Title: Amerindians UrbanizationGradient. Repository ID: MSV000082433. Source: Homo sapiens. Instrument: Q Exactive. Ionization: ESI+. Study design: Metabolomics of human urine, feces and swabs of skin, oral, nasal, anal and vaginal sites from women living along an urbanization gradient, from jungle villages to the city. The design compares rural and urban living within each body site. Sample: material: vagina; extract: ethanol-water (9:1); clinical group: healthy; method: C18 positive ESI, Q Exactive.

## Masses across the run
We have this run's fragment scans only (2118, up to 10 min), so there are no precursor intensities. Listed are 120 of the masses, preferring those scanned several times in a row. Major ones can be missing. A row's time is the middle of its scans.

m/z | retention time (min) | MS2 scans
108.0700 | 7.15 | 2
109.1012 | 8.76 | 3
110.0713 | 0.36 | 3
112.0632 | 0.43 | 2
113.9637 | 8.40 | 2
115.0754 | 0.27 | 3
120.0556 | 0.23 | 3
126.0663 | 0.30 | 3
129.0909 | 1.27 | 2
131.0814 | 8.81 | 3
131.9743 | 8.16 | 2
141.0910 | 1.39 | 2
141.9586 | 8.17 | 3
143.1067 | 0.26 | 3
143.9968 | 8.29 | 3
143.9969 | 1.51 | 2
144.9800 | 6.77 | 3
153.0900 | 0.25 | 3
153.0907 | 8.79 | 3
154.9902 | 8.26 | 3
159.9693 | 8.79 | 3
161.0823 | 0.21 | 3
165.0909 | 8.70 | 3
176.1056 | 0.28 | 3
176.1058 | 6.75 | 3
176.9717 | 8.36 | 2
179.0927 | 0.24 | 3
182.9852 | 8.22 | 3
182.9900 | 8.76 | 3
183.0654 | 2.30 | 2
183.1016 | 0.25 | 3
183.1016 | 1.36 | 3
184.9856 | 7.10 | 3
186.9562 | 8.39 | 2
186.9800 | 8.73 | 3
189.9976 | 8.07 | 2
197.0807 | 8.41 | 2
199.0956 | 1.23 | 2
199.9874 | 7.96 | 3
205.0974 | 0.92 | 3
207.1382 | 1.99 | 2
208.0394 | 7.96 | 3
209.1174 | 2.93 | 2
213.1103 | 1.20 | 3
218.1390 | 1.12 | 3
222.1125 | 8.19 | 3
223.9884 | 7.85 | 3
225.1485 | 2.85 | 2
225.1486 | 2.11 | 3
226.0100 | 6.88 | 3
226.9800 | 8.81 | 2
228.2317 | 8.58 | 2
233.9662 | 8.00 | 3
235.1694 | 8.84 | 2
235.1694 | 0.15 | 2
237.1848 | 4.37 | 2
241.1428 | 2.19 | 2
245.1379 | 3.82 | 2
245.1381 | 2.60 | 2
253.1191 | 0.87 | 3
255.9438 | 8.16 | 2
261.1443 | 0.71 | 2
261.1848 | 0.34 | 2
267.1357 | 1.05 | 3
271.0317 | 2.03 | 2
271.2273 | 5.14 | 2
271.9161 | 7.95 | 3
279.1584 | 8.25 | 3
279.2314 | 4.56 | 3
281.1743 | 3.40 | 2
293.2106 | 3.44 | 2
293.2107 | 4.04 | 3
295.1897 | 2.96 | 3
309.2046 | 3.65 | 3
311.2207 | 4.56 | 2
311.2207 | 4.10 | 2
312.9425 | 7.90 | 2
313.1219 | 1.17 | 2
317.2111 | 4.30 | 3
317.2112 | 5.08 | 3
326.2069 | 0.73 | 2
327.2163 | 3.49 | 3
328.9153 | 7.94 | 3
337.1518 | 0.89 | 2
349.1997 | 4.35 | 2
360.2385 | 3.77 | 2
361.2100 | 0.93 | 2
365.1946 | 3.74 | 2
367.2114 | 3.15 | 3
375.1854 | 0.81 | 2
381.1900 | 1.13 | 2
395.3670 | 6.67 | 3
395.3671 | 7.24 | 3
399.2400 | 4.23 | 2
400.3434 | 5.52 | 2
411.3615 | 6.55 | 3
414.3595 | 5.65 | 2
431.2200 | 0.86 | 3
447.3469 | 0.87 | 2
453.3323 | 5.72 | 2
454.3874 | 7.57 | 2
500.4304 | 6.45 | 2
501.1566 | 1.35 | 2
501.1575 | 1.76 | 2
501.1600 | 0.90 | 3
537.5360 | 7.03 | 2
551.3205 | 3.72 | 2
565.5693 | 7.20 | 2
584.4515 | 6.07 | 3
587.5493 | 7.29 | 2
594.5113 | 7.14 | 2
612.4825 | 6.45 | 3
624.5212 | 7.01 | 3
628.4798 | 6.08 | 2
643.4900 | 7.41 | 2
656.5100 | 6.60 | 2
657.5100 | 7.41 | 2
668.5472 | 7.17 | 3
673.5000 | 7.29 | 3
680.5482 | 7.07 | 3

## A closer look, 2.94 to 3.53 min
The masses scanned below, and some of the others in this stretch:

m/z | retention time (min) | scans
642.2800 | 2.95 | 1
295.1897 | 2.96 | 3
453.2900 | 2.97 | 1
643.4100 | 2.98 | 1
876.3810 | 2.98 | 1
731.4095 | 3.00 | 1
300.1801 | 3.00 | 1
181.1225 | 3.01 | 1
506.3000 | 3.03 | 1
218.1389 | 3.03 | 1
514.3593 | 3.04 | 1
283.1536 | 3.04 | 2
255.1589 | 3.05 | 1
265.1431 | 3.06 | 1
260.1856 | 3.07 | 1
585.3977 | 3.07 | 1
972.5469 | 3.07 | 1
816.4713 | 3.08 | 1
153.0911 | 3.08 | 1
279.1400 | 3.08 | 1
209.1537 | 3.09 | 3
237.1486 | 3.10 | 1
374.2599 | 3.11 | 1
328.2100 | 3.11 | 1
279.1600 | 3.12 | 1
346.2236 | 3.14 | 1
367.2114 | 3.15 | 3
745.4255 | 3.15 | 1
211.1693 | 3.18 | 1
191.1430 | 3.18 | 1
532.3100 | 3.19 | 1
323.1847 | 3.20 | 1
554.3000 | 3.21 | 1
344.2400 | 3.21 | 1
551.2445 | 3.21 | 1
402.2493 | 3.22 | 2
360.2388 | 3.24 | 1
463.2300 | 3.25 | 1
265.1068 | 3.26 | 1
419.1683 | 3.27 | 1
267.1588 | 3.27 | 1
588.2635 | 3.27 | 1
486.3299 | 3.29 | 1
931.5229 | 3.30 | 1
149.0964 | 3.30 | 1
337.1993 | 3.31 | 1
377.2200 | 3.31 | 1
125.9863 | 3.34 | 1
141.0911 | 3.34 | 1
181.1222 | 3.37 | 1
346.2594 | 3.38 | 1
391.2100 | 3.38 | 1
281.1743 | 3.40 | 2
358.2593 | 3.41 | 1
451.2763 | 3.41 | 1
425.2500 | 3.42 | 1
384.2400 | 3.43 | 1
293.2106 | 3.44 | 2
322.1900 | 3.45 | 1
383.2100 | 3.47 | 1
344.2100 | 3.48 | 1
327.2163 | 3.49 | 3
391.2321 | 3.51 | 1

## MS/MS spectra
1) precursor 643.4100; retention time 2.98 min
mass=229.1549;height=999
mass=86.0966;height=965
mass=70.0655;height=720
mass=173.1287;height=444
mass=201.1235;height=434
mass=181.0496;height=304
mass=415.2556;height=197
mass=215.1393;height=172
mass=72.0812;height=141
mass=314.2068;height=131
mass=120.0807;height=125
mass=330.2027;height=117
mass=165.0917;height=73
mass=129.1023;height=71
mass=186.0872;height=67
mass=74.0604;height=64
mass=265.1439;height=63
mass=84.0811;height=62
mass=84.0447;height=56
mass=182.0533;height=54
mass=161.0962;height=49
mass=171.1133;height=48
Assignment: Small ions: 120.0807 C8H10N+, 86.0966 C5H12N+, 84.0811 C5H10N+, 84.0447 C4H6NO+, 74.0604 C3H8NO+, 72.0812 C4H10N+, 70.0655 C4H8N+. Possible markers: 70.0655 (proline immonium). No formula scored well. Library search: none.

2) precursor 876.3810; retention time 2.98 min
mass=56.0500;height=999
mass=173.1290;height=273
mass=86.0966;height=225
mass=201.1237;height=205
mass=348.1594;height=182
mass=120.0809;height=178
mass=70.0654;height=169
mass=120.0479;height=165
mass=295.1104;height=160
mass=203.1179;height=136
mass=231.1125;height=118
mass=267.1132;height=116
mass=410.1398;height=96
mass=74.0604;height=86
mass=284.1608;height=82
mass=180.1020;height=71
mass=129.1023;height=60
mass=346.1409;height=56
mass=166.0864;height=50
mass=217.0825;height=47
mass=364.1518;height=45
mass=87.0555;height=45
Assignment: Small ions: 120.0809 C8H10N+, 86.0966 C5H12N+, 74.0604 C3H8NO+, 70.0654 C4H8N+, 56.0500 C3H6N+. Possible markers: 120.0809 (phenylalanine immonium), 86.0966 (leucine or isoleucine immonium), 70.0654 (proline immonium). No formula scored well. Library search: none.

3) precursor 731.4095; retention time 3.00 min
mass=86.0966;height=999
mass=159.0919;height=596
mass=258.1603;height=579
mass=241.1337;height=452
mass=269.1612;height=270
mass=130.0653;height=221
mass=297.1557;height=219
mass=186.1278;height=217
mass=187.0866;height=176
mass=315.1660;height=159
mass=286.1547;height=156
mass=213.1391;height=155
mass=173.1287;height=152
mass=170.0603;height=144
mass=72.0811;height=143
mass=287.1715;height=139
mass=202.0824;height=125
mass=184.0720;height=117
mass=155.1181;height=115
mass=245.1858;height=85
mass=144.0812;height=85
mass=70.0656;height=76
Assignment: Small ions: 159.0919 C10H11N2+, 144.0812 C10H10N+, 130.0653 C9H8N+, 86.0966 C5H12N+, 72.0811 C4H10N+, 70.0656 C4H8N+. Possible markers: 159.0919 (tryptophan immonium), 130.0653 (indole methylene). No formula scored well. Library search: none.

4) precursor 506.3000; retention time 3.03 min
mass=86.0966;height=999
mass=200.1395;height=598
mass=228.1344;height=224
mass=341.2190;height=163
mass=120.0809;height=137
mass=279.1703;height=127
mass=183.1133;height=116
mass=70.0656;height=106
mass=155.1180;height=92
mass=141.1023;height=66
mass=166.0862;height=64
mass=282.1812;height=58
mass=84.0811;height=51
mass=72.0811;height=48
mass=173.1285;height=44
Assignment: Likely formula C25H39N5O6 ([M+H]+, ion C25H40N5O6+).
Peak formulas, by exact mass: 341.2190: C16H29N4O4+; 282.1812: C14H24N3O3+; 279.1703: C15H23N2O3+; 228.1344: C10H18N3O3+; 200.1395: C9H18N3O2+; 183.1133: C9H15N2O2+; 173.1285: C8H17N2O2+; 166.0862: C9H12NO2+; 155.1180: C8H15N2O+; 141.1023: C7H13N2O+; 120.0809: C8H10N+; 86.0966: C5H12N+; 84.0811: C5H10N+; 72.0811: C4H10N+; 70.0656: C4H8N+

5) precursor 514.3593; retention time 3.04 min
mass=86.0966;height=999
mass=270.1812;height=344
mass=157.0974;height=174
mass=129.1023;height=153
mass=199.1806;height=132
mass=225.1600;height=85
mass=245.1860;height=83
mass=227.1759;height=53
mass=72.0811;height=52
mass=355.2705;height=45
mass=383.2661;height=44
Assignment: Likely formula C25H47N5O6 ([M+H]+, ion C25H48N5O6+).
Peak formulas, by exact mass: 383.2661: C19H35N4O4+; 355.2705: C18H35N4O3+; 270.1812: C13H24N3O3+; 245.1860: C12H25N2O3+; 227.1759: C12H23N2O2+; 225.1600: C12H21N2O2+; 199.1806: C11H23N2O+; 157.0974: C7H13N2O2+; 129.1023: C6H13N2O+; 86.0966: C5H12N+; 72.0811: C4H10N+

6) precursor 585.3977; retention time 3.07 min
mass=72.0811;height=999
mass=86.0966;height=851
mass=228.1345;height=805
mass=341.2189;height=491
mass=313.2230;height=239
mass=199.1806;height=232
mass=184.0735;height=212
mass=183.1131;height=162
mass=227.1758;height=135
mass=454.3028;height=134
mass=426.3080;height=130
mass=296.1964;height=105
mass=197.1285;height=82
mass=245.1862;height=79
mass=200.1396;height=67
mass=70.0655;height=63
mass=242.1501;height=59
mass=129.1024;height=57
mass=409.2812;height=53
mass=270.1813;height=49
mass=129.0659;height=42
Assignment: Small ions: 86.0966 C5H12N+, 72.0811 C4H10N+, 70.0655 C4H8N+. No formula scored well. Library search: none.

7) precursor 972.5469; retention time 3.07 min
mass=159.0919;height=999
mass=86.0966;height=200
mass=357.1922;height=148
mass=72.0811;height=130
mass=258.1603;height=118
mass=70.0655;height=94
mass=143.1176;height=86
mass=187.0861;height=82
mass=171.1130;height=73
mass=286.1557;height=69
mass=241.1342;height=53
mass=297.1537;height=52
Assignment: Small ions: 159.0919 C10H11N2+, 86.0966 C5H12N+, 72.0811 C4H10N+, 70.0655 C4H8N+. Possible markers: 159.0919 (tryptophan immonium). No formula scored well. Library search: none.

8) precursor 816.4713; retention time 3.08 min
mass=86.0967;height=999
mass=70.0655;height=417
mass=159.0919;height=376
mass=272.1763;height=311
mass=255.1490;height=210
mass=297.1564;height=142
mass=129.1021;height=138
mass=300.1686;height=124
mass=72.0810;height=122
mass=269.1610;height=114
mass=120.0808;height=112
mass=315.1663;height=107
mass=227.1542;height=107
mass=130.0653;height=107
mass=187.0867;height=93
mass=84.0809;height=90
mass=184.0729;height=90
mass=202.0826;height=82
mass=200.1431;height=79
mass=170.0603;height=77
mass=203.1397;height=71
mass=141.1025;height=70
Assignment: Small ions: 159.0919 C10H11N2+, 130.0653 C9H8N+, 120.0808 C8H10N+, 86.0967 C5H12N+, 84.0809 C5H10N+, 72.0810 C4H10N+, 70.0655 C4H8N+. Possible markers: 159.0919 (tryptophan immonium), 70.0655 (proline immonium). No formula scored well. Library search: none.

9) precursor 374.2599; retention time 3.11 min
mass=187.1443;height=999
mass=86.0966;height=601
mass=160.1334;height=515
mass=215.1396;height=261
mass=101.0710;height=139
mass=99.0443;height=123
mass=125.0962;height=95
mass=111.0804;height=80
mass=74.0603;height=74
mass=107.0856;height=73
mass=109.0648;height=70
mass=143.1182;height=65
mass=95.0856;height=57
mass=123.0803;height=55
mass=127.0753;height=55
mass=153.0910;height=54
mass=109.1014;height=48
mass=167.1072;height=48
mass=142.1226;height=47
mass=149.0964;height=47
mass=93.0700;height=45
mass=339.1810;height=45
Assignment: Small ions: 143.1182 C7H15N2O+, 107.0856 C8H11+, 101.0710 C4H9N2O+, 95.0856 C7H11+, 86.0966 C5H12N+, 74.0603 C3H8NO+. Possible markers: 86.0966 (leucine or isoleucine immonium). No formula scored well. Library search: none.

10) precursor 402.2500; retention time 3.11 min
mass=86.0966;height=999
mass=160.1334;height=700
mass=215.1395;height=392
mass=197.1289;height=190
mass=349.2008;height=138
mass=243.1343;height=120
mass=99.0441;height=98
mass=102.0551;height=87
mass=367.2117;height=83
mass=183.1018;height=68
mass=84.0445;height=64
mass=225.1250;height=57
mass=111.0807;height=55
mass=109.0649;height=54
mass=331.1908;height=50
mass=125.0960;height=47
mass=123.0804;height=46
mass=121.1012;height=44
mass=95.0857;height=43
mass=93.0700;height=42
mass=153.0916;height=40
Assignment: Tentative composition C20H36NO7+. This scan alone may not settle the call.
Peak formulas, by exact mass: 367.2117: C20H31O6+ loss of H2O + NH3; 349.2008: C20H29O5+ loss of 2 H2O + NH3; 331.1908: C20H27O4+; 183.1018: C10H15O3+; 160.1334: C8H18NO2+; 153.0916: C9H13O2+; 125.0960: C8H13O+; 123.0804: C8H11O+; 111.0807: C7H11O+; 109.0649: C7H9O+; 99.0441: C5H7O2+; 95.0857: C7H11+; 93.0700: C7H9+

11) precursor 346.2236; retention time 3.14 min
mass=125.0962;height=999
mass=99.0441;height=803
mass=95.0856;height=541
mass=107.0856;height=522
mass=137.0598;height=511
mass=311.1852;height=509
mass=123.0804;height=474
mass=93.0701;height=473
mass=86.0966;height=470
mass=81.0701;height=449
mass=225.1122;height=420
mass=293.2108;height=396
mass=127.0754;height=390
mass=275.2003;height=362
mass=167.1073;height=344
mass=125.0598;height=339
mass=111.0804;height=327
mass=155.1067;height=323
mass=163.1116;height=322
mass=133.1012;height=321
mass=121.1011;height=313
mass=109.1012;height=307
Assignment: Tentative composition C17H32NO6+. This scan alone may not settle the call.
Peak formulas, by exact mass: 311.1852: C17H27O5+ loss of H2O + NH3; 167.1073: C10H15O2+; 163.1116: C11H15O+; 155.1067: C9H15O2+; 137.0598: C8H9O2+; 127.0754: C7H11O2+; 125.0962: C8H13O+; 125.0598: C7H9O2+; 123.0804: C8H11O+; 111.0804: C7H11O+; 109.1012: C8H13+; 107.0856: C8H11+; 99.0441: C5H7O2+; 95.0856: C7H11+; 93.0701: C7H9+; 81.0701: C6H9+

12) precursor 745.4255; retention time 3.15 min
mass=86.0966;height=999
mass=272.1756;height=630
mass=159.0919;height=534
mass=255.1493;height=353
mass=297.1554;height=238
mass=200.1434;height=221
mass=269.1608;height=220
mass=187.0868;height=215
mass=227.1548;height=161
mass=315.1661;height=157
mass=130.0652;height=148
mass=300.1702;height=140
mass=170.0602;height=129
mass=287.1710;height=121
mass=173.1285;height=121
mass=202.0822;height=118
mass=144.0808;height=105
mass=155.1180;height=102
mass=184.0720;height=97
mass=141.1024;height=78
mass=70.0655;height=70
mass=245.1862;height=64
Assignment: Tentative composition C36H57N8O9+.
Peak formulas, by exact mass: 300.1702: C17H22N3O2+; 287.1710: C12H23N4O4+; 272.1756: C16H22N3O+; 255.1493: C16H19N2O+; 245.1862: C12H25N2O3+; 227.1548: C15H19N2+; 202.0822: C7H12N3O4+; 200.1434: C14H18N+; 187.0868: C11H11N2O+; 184.0720: C7H10N3O3+; 173.1285: C8H17N2O2+; 170.0602: C11H8NO+; 159.0919: C10H11N2+; 155.1180: C8H15N2O+; 144.0808: C10H10N+; 141.1024: C7H13N2O+; 130.0652: C9H8N+; 86.0966: C5H12N+; 70.0655: C4H8N+

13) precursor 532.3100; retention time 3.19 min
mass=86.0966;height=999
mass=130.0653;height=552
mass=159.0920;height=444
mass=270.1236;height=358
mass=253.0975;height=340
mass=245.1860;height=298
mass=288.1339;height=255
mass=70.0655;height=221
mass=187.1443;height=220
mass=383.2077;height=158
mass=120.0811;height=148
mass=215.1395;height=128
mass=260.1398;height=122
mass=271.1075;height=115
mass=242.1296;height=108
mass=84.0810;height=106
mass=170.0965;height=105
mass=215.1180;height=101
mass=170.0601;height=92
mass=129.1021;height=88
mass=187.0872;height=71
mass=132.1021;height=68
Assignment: Small ions: 170.0965 C12H12N+, 159.0920 C10H11N2+, 130.0653 C9H8N+, 120.0811 C8H10N+, 86.0966 C5H12N+, 84.0810 C5H10N+, 70.0655 C4H8N+. Possible markers: 159.0920 (tryptophan immonium), 130.0653 (indole methylene), 86.0966 (leucine or isoleucine immonium). No formula scored well. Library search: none.

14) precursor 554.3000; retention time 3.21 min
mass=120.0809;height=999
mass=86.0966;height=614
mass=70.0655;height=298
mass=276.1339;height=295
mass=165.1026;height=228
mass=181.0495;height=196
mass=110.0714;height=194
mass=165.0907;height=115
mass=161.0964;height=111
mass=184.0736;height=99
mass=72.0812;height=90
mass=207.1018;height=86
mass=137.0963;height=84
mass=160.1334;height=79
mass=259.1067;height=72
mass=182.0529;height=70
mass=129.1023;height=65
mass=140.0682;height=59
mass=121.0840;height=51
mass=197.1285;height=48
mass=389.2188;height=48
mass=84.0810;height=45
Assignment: Tentative composition C29H40N5O6+. This scan alone may not settle the call.
Peak formulas, by exact mass: 389.2188: C20H29N4O4+; 276.1339: C14H18N3O3+; 207.1018: C12H15O3+; 197.1285: C10H17N2O2+; 181.0495: C9H9O4+; 165.1026: C9H13N2O+; 165.0907: C10H13O2+; 161.0964: C11H13O+; 160.1334: C8H18NO2+; 137.0963: C9H13O+; 129.1023: C6H13N2O+; 120.0809: C8H10N+; 110.0714: C5H8N3+; 86.0966: C5H12N+; 84.0810: C5H10N+; 72.0812: C4H10N+; 70.0655: C4H8N+
Candidates for C29H39N5O6 [M+H]+, with the chance of each: CC(C)CC(NC(=O)C(CCC(N)=O)NC(=O)C(N)Cc1ccccc1)C(=O)NC(Cc1ccccc1)C(=O)O (in silico) (7%); CCC(C)C(NC(=O)C(CCC(N)=O)NC(=O)C(N)Cc1ccccc1)C(=O)NC(Cc1ccccc1)C(=O)O (in silico) (4%); something else (89%)

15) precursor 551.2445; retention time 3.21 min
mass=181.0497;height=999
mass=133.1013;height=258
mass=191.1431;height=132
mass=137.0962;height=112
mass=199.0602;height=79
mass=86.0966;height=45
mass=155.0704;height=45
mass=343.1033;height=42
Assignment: Likely formula C28H38O11 ([M+H]+, ion C28H39O11+).
Peak formulas, by exact mass: 343.1033: C15H19O9+; 199.0602: C9H11O5+; 191.1431: C13H19O+; 181.0497: C9H9O4+; 155.0704: C8H11O3+; 137.0962: C9H13O+
Candidates for C28H38O11 [M+H]+, with the chance of each: COc1cc(C(=O)OCC2OC(OC(C)C=CC3C(C)=CC(=O)CC3(C)C)C(O)C(O)C2O)cc(OC)c1O (in silico) (22%); something else (78%)

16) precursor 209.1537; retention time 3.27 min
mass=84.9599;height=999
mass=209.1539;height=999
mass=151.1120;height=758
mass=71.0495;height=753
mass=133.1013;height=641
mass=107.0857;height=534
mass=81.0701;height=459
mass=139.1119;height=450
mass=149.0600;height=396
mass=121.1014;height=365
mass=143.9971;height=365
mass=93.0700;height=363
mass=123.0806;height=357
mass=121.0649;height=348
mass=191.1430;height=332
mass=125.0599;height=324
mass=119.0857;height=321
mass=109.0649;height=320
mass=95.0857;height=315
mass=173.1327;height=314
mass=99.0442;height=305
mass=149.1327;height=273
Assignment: Likely formula C13H20O2 ([M+H]+, ion C13H21O2+).
Peak formulas, by exact mass: 209.1539: precursor; 191.1430: C13H19O+ loss of H2O; 173.1327: C13H17+ loss of 2 H2O; 151.1120: C10H15O+ loss of C3H6O; 149.1327: C11H17+ loss of C2H4O2; 139.1119: C9H15O+ loss of C4H6O; 125.0599: C7H9O2+ loss of C6H12; 123.0806: C8H11O+ loss of C5H10O; 121.0649: C8H9O+ loss of C5H12O; 119.0857: C9H11+ loss of C4H10O2; 109.0649: C7H9O+; 107.0857: C8H11+; 99.0442: C5H7O2+; 95.0857: C7H11+; 93.0700: C7H9+; 81.0701: C6H9+; 71.0495: C4H7O+
Candidates for C13H20O2 [M+H]+, with the chance of each: CC(=O)C=CC12OC1(C)CCCC2(C)C (10%); CC(=O)C=CC1C(C)=CC(O)CC1(C)C (6%); something else (84%)

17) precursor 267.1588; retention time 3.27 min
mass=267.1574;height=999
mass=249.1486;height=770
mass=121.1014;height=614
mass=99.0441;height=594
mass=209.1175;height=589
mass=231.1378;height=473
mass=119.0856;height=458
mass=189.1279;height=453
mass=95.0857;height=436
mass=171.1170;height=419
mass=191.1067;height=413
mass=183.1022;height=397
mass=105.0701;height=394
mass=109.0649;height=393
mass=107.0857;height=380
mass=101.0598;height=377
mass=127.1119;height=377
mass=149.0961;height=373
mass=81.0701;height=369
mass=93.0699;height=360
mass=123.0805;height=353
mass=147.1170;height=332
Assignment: Losses from the precursor: H2O to 249.1486, 2 H2O to 231.1378. Small ions: 147.1170 C11H15+, 119.0856 C9H11+, 107.0857 C8H11+, 105.0701 C8H9+, 95.0857 C7H11+, 93.0699 C7H9+, 81.0701 C6H9+. No formula scored well. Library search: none.

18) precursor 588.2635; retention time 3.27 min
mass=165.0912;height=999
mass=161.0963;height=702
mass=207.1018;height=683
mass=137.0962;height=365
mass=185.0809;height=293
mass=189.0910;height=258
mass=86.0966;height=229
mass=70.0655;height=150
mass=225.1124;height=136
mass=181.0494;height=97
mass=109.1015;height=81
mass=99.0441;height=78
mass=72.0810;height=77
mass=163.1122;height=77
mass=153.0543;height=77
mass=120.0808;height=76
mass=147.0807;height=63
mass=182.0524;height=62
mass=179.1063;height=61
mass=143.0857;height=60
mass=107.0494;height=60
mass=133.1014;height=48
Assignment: Ion formula C27H42NO13+; adduct and structure open.
Peak formulas, by exact mass: 225.1124: C12H17O4+; 207.1018: C12H15O3+; 189.0910: C12H13O2+; 185.0809: C9H13O4+; 181.0494: C9H9O4+; 179.1063: C11H15O2+; 165.0912: C10H13O2+; 163.1122: C11H15O+; 161.0963: C11H13O+; 153.0543: C8H9O3+; 147.0807: C10H11O+; 143.0857: C11H11+; 137.0962: C9H13O+; 109.1015: C8H13+; 107.0494: C7H7O+; 99.0441: C5H7O2+

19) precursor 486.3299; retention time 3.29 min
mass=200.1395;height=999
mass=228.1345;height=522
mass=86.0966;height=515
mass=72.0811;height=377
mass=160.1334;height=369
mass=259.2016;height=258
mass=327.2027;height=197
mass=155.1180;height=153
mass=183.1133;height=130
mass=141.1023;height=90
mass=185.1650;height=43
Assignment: Likely formula C23H43N5O6 ([M+H]+, ion C23H44N5O6+).
Peak formulas, by exact mass: 327.2027: C15H27N4O4+; 259.2016: C13H27N2O3+; 228.1345: C10H18N3O3+; 200.1395: C9H18N3O2+; 185.1650: C10H21N2O+; 183.1133: C9H15N2O2+; 160.1334: C8H18NO2+; 155.1180: C8H15N2O+; 141.1023: C7H13N2O+; 86.0966: C5H12N+; 72.0811: C4H10N+

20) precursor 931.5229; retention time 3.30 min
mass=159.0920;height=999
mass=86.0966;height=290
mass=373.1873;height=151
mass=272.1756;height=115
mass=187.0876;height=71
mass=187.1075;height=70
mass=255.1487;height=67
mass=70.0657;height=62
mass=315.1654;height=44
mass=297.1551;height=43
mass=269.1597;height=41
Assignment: Ion formula C44H71N10O12+; adduct and structure open.
Peak formulas, by exact mass: 272.1756: C16H22N3O+; 255.1487: C16H19N2O+; 187.1075: C8H15N2O3+; 187.0876: C11H11N2O+; 159.0920: C10H11N2+; 86.0966: C5H12N+; 70.0657: C4H8N+

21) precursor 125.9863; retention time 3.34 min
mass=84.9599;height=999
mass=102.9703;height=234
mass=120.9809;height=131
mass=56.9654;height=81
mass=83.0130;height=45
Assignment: Probably not a sample metabolite as such: calcium adduct ion, CaC3H4NO2+.

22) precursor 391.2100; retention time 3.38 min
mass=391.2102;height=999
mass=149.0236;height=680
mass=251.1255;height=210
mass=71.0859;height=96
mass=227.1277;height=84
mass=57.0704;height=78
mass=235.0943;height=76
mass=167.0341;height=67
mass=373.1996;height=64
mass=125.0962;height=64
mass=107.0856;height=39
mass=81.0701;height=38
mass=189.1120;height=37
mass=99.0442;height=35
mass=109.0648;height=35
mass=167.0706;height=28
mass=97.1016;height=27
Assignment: Likely formula C20H32O6 ([M+Na]+, ion C20H32NaO6+).
Peak formulas, by exact mass: 391.2102: precursor; 373.1996: C20H30NaO5+ loss of H2O; 251.1255: C12H20NaO4+; 235.0943: C11H16NaO4+; 227.1277: C12H19O4+; 189.1120: C9H17O4+; 167.0706: C9H11O3+; 167.0341: C8H7O4+; 149.0236: C8H5O3+; 125.0962: C8H13O+; 109.0648: C7H9O+; 107.0856: C8H11+; 99.0442: C5H7O2+; 97.1016: C7H13+; 81.0701: C6H9+; 71.0859: C5H11+; 57.0704: C4H9+

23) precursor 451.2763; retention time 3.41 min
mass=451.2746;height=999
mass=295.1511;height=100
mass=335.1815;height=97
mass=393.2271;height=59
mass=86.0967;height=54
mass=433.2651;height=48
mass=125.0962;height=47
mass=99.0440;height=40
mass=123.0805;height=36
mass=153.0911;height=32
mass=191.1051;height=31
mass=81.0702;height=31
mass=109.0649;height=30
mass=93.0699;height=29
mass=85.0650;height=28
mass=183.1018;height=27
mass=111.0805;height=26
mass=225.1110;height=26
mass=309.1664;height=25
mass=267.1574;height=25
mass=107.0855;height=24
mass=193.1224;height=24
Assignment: Losses from the precursor: H2O to 433.2651. Small ions: 107.0855 C8H11+, 93.0699 C7H9+, 86.0967 C5H12N+, 81.0702 C6H9+. Possible markers: 86.0967 (leucine or isoleucine immonium). No formula scored well. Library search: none.

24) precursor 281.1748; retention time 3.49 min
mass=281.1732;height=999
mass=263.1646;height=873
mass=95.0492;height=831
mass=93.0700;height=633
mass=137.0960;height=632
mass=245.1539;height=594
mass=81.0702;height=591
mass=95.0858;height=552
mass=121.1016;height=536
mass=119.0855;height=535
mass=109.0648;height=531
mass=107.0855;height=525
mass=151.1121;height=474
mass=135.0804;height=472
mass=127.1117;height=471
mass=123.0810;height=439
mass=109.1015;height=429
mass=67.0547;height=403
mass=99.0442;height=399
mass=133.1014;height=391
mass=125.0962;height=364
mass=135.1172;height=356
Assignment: Ion formula C16H25O4+; adduct and structure open. This scan alone may not settle the call.
Peak formulas, by exact mass: 281.1732: precursor; 263.1646: C16H23O3+ loss of H2O; 245.1539: C16H21O2+ loss of 2 H2O; 151.1121: C10H15O+; 137.0960: C9H13O+; 135.1172: C10H15+; 135.0804: C9H11O+; 127.1117: C8H15O+; 125.0962: C8H13O+; 123.0810: C8H11O+; 119.0855: C9H11+; 109.1015: C8H13+; 109.0648: C7H9O+; 107.0855: C8H11+; 99.0442: C5H7O2+; 95.0858: C7H11+; 95.0492: C6H7O+; 93.0700: C7H9+; 81.0702: C6H9+; 67.0547: C5H7+

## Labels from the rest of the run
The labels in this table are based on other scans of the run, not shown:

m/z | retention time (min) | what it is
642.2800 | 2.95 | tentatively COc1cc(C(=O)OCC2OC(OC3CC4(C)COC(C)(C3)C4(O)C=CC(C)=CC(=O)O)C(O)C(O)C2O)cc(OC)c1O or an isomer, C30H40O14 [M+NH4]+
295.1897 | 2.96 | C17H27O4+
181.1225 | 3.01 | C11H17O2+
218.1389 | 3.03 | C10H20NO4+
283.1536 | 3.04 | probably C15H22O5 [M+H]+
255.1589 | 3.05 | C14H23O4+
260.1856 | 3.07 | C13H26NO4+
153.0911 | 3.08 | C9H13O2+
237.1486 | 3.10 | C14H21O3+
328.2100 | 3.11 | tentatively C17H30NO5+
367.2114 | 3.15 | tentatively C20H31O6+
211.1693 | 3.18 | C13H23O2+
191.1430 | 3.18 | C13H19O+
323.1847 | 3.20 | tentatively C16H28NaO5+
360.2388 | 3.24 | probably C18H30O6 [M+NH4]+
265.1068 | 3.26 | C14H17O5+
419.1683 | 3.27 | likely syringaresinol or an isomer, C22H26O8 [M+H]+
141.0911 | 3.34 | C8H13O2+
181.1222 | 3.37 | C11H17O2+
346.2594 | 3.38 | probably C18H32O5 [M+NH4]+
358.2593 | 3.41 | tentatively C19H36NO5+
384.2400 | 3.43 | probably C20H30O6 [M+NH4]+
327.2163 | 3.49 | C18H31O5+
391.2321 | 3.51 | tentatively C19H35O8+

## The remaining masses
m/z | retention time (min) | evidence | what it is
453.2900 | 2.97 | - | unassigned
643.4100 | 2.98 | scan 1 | unassigned
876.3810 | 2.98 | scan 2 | unassigned
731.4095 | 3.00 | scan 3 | unassigned
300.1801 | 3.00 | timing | probably [M+NH4]+ of the molecule that gives 283.1536 (C15H22O5)
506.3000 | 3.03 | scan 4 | probably C25H39N5O6 [M+H]+
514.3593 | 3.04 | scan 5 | probably C25H47N5O6 [M+H]+
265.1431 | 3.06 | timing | probably [M+H-H2O]+ of the molecule that gives 283.1536 (C15H22O5)
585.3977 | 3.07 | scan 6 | unassigned
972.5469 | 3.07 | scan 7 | unassigned
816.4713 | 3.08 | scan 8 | unassigned
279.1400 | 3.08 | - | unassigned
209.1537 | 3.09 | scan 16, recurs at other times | probably C13H20O2 [M+H]+ (perhaps background, or a peak's tail)
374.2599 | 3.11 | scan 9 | unassigned
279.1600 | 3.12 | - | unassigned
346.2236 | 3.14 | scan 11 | tentatively C17H32NO6+
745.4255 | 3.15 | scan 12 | tentatively C36H57N8O9+
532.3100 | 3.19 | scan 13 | unassigned
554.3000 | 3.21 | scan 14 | tentatively C29H40N5O6+
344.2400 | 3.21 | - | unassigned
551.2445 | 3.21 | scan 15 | probably C28H38O11 [M+H]+
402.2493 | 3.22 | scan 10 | tentatively C20H36NO7+
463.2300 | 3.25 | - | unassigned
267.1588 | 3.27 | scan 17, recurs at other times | unassigned (perhaps background, or a peak's tail)
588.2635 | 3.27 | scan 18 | C27H42NO13+
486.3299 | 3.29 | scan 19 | probably C23H43N5O6 [M+H]+
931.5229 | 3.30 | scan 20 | C44H71N10O12+
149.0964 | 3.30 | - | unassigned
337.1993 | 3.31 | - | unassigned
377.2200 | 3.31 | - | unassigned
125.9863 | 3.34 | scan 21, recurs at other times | probably a calcium adduct ion (perhaps background, or a peak's tail)
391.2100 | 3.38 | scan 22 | probably C20H32O6 [M+Na]+
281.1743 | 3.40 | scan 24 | probably C16H25O4+
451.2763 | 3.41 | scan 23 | unassigned
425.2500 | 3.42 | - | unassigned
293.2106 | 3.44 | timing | probably [M+H-2H2O]+ of the molecule that gives 346.2594 (C18H32O5)
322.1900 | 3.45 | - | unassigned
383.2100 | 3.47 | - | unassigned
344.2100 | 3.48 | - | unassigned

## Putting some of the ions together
- At 3.04 min, 3 masses probably come from one molecule, C15H22O5: 283.1536 [M+H]+, 300.1801 [M+NH4]+ and 265.1431 [M+H-H2O]+.
- At 3.38 min, 2 masses probably come from one molecule, C18H32O5: 346.2594 [M+NH4]+ and 293.2106 [M+H-2H2O]+.